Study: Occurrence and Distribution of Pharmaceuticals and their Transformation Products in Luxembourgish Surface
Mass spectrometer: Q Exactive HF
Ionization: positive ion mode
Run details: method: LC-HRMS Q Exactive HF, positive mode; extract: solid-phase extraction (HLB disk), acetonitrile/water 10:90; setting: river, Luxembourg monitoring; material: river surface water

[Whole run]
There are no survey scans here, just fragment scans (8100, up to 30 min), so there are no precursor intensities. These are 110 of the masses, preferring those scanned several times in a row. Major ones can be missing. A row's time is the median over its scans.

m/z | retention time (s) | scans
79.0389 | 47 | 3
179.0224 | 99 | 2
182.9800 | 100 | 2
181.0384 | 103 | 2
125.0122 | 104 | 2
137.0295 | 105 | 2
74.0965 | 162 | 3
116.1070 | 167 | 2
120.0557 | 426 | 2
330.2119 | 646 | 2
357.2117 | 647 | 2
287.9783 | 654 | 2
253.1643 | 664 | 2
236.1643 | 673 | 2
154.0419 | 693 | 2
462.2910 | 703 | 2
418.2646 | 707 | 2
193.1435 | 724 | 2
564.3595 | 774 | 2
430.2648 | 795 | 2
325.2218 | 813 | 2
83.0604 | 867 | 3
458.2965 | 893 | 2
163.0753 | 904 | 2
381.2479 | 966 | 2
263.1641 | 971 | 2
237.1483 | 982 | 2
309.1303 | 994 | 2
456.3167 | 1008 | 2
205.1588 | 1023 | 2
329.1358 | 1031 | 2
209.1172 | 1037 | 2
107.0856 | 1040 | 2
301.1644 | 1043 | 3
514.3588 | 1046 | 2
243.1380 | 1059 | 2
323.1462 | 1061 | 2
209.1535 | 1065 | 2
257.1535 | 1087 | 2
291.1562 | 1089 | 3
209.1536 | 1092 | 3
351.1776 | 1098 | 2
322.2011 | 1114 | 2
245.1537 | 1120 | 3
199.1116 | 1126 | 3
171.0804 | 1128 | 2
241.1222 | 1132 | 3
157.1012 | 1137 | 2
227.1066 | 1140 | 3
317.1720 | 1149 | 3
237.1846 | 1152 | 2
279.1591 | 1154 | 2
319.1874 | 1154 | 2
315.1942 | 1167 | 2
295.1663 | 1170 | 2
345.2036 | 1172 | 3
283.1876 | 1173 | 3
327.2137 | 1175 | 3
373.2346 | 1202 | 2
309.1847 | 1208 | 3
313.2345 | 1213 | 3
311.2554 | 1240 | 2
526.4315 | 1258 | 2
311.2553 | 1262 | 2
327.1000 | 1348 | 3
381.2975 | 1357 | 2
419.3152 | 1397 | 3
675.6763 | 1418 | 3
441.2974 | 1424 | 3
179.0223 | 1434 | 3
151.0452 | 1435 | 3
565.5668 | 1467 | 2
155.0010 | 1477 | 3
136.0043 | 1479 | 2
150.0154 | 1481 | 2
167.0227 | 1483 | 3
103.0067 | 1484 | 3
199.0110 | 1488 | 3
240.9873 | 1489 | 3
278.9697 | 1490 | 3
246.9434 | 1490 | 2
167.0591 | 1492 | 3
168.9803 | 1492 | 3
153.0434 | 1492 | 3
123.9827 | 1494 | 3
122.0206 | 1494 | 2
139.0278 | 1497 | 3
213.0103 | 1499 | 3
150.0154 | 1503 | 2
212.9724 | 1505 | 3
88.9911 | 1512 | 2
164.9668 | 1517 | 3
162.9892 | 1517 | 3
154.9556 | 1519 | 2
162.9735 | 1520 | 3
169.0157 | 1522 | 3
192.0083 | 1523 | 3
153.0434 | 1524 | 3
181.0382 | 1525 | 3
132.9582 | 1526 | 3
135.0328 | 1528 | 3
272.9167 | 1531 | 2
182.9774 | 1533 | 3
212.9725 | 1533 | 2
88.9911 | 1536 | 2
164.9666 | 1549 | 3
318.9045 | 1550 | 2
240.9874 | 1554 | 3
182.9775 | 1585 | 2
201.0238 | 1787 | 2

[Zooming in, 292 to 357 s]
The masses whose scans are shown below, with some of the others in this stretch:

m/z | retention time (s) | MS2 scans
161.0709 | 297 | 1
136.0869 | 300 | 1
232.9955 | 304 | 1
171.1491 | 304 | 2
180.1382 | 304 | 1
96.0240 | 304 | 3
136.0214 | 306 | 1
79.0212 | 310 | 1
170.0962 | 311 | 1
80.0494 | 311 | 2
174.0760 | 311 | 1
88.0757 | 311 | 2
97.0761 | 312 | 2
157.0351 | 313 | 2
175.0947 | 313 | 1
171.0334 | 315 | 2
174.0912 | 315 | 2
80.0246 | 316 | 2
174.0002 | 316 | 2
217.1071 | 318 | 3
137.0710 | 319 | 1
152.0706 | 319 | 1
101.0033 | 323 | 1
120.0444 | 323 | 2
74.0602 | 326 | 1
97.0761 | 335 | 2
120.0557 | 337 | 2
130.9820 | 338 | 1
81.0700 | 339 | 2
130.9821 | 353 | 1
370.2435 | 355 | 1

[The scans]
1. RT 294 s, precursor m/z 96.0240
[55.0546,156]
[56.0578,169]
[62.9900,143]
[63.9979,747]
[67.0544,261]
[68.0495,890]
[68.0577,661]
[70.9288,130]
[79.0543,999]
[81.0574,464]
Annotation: Precursor loses CH4O to 63.9979. Formula: undetermined. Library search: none.

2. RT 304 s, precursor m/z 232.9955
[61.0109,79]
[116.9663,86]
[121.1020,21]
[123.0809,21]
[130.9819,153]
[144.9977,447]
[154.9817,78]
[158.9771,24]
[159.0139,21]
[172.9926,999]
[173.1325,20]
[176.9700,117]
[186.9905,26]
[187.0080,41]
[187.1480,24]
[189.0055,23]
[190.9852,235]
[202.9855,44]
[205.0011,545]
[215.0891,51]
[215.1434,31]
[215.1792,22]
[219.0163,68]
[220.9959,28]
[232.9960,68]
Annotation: Precursor loses CO to 205.0011, C2H2O to 190.9852. Formula: undetermined. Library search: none.

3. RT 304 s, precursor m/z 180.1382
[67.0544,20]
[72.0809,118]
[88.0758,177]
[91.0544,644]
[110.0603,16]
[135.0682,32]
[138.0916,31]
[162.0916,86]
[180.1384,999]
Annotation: Fragments: 138.0916 C8H12NO+, 91.0544 C7H7+, 88.0758 C4H10NO+, 72.0809 C4H10N+. The ion is C11H18NO+.

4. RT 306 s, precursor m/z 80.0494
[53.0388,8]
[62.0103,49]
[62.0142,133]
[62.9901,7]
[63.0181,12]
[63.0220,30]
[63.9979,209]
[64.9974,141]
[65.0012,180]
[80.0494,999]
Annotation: Precursor loses NH3 to 63.0220. Best ion formula, uncertain: C5H6N+.

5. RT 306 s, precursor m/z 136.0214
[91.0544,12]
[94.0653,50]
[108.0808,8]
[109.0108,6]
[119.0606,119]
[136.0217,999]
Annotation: Best ion formula, uncertain: C7H6NS+.

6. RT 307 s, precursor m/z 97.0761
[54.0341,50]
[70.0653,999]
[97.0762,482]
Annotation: Peaks explained: 70.0653 C4H8N+, 54.0341 C3H4N+. Likely formula C5H8N2 ([M+H]+, ion C5H9N2+).
Possible structures for C5H8N2 [M+H]+ (probability):
0.30 pyrrolidine-2-carbonitrile, N#CC1CCCN1
0.70 not listed

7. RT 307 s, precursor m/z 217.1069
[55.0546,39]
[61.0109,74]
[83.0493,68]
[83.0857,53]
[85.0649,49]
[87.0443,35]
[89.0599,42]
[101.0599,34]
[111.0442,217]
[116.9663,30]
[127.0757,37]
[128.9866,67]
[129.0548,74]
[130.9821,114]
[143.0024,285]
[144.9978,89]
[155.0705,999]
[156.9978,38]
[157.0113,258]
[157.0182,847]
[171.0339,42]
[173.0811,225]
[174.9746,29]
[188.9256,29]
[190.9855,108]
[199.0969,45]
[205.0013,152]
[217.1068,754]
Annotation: The ion is C10H17O5+. A better scan would help confirm this.

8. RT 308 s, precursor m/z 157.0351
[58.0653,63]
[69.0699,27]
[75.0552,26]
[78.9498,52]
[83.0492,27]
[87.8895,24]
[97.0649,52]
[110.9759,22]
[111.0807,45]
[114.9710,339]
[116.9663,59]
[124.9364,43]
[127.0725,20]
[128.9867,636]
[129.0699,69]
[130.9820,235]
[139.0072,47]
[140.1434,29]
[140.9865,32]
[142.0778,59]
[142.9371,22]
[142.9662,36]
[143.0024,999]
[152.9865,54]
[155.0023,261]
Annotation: Best ion formula, uncertain: C4H13O2S2+. Another ion of the same compound would help confirm this.

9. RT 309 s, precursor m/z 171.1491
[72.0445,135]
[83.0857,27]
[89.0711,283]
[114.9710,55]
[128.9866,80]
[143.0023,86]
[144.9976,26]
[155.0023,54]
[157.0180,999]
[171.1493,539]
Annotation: Fragment formulas: 89.0711 C3H9N2O+, 72.0445 C3H6NO+. Best ion formula, uncertain: C9H19N2O+. Some main peaks are unassigned, so the spectrum may be mixed.

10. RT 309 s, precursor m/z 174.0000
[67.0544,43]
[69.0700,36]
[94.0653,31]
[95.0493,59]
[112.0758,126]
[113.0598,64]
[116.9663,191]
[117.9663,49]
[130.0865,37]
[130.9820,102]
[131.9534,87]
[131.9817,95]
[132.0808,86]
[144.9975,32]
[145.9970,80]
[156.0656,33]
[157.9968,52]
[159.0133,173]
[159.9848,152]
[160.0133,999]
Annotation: Formula: undetermined. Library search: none.

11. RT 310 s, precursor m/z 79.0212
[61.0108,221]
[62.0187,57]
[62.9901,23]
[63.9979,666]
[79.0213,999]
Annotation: Precursor loses H2O to 61.0108. Dimethyl sulfoxide, C[S+](C)[O-]; C2H6OS, [M+H]+. No standard was run.
Possible structures for C2H6OS [M+H]+ (probability):
0.90 Dimethyl sulfoxide, C[S+](C)[O-]
0.10 not listed

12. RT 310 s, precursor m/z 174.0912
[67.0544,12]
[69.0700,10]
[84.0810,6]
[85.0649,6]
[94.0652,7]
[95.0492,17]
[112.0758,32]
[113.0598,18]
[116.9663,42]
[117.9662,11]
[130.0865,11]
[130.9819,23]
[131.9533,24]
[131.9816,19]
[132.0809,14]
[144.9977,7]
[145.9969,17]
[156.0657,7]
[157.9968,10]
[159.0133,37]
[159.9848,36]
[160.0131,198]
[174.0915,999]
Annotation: Small ions: 132.0809 C9H10N+, 95.0492 C6H7O+, 67.0544 C5H7+. Formula: undetermined. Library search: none.

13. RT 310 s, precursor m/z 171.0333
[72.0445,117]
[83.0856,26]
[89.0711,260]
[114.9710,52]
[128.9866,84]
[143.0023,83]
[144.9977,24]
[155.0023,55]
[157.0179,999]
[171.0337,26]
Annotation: Likely calcium adduct ion: CaC7H10NNa+.

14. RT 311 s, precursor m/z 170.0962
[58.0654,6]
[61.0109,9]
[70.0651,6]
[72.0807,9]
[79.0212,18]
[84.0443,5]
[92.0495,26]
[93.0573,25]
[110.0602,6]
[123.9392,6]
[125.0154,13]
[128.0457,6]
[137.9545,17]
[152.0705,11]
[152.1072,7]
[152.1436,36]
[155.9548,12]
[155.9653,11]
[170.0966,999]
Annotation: Precursor loses C6H6 to 92.0495. Fragment formulas: 92.0495 C6H6N+, 70.0651 C4H8N+. The ion is C12H12N+.

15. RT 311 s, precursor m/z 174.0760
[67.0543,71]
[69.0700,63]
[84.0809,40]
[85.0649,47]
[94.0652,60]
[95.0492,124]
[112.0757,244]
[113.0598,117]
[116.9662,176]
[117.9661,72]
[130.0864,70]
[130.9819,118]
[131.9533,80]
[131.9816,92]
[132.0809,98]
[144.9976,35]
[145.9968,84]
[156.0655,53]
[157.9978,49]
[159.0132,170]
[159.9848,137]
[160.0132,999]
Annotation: The ion is C7H12NO4+. Another ion of the same compound would help confirm this.

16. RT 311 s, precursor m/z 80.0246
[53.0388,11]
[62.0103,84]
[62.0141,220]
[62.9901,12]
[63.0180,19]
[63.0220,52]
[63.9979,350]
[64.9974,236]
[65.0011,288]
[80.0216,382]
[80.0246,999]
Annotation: Precursor loses H2O to 62.0141. The ion is C2H7OS+. What was isolated is the M+1 isotope of that ion.

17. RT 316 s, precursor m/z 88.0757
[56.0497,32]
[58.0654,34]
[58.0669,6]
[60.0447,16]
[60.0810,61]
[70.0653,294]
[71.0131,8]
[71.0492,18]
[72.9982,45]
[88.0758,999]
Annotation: Precursor loses H2O to 70.0653, CO to 60.0810, CH2O to 58.0654, CH4O to 56.0497. Likely formula C4H9NO ([M+H]+, ion C4H10NO+). A better scan would help confirm this.
Possible structures for C4H9NO [M+H]+ (probability):
0.17 2-(1-Aziridinyl)ethanol, OCCN1CC1
0.03 butanal oxime, CCCC=NO
0.03 N-propylformamide, CCCNC=O
0.77 not listed

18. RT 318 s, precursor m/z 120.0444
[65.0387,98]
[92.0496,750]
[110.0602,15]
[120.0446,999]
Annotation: Assigned ions: 92.0496 C6H6N+, 65.0387 C5H5+. The ion is C7H6NO+. Possibly formed in the source.

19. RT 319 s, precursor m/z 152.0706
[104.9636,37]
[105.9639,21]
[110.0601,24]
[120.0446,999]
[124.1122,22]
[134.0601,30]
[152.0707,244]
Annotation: The ion is C8H10NO2+.

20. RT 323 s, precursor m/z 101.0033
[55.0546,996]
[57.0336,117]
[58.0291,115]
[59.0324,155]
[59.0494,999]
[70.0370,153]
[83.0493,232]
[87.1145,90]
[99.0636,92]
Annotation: The ion is C2H6NaOS+. Another ion of the same compound would help confirm this.

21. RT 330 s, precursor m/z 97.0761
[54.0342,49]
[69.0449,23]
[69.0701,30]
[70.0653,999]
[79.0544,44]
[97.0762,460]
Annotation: Assigned ions: 70.0653 C4H8N+, 54.0342 C3H4N+. Likely formula C5H8N2 ([M+H]+, ion C5H9N2+).
Possible structures for C5H8N2 [M+H]+ (probability):
0.30 pyrrolidine-2-carbonitrile, N#CC1CCCN1
0.70 not listed

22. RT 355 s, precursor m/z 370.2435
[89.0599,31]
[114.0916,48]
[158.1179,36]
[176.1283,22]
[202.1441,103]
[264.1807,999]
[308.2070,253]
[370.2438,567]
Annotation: Peaks explained: 308.2070 C14H30NO6+, 264.1807 C12H26NO5+, 202.1441 C10H20NO3+. The ion is C16H36NO8+. Class: Benzene and substituted derivatives.

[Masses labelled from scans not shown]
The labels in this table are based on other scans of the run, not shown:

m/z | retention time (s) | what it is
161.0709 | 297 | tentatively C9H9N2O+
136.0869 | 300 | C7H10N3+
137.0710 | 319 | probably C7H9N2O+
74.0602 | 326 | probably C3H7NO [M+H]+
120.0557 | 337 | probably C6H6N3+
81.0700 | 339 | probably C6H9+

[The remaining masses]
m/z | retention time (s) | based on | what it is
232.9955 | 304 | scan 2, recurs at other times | no label (perhaps background, or a peak's tail)
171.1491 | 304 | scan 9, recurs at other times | tentatively C9H19N2O+ (the spectrum may be mixed) (perhaps background, or a peak's tail)
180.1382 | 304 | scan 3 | C11H18NO+
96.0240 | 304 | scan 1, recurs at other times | no label (perhaps background, or a peak's tail)
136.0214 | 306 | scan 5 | tentatively C7H6NS+
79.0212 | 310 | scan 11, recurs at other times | Dimethyl sulfoxide, C2H6OS [M+H]+, usually a lab contaminant (perhaps background, or a peak's tail)
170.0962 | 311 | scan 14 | probably C12H12N+
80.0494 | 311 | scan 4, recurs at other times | tentatively C5H6N+ (perhaps background, or a peak's tail)
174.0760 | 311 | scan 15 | probably C7H12NO4+
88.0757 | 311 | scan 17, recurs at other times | probably C4H9NO [M+H]+ (perhaps background, or a peak's tail)
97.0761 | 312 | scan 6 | probably C5H8N2 [M+H]+
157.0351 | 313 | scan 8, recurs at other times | tentatively C4H13O2S2+ (perhaps background, or a peak's tail)
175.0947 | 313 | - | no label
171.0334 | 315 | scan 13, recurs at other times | probably a calcium adduct ion (perhaps background, or a peak's tail)
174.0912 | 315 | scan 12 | no label
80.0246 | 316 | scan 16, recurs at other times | perhaps an isotope peak of C2H7OS+ (perhaps background, or a peak's tail)
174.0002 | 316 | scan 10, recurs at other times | no label (perhaps background, or a peak's tail)
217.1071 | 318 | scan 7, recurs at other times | probably C10H17O5+ (perhaps background, or a peak's tail)
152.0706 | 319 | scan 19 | C8H10NO2+
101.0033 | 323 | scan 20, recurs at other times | probably C2H6NaOS+ (perhaps background, or a peak's tail)
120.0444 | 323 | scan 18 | C7H6NO+
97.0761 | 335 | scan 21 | probably C5H8N2 [M+H]+
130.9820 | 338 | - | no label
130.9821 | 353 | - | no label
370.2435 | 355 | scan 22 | C16H36NO8+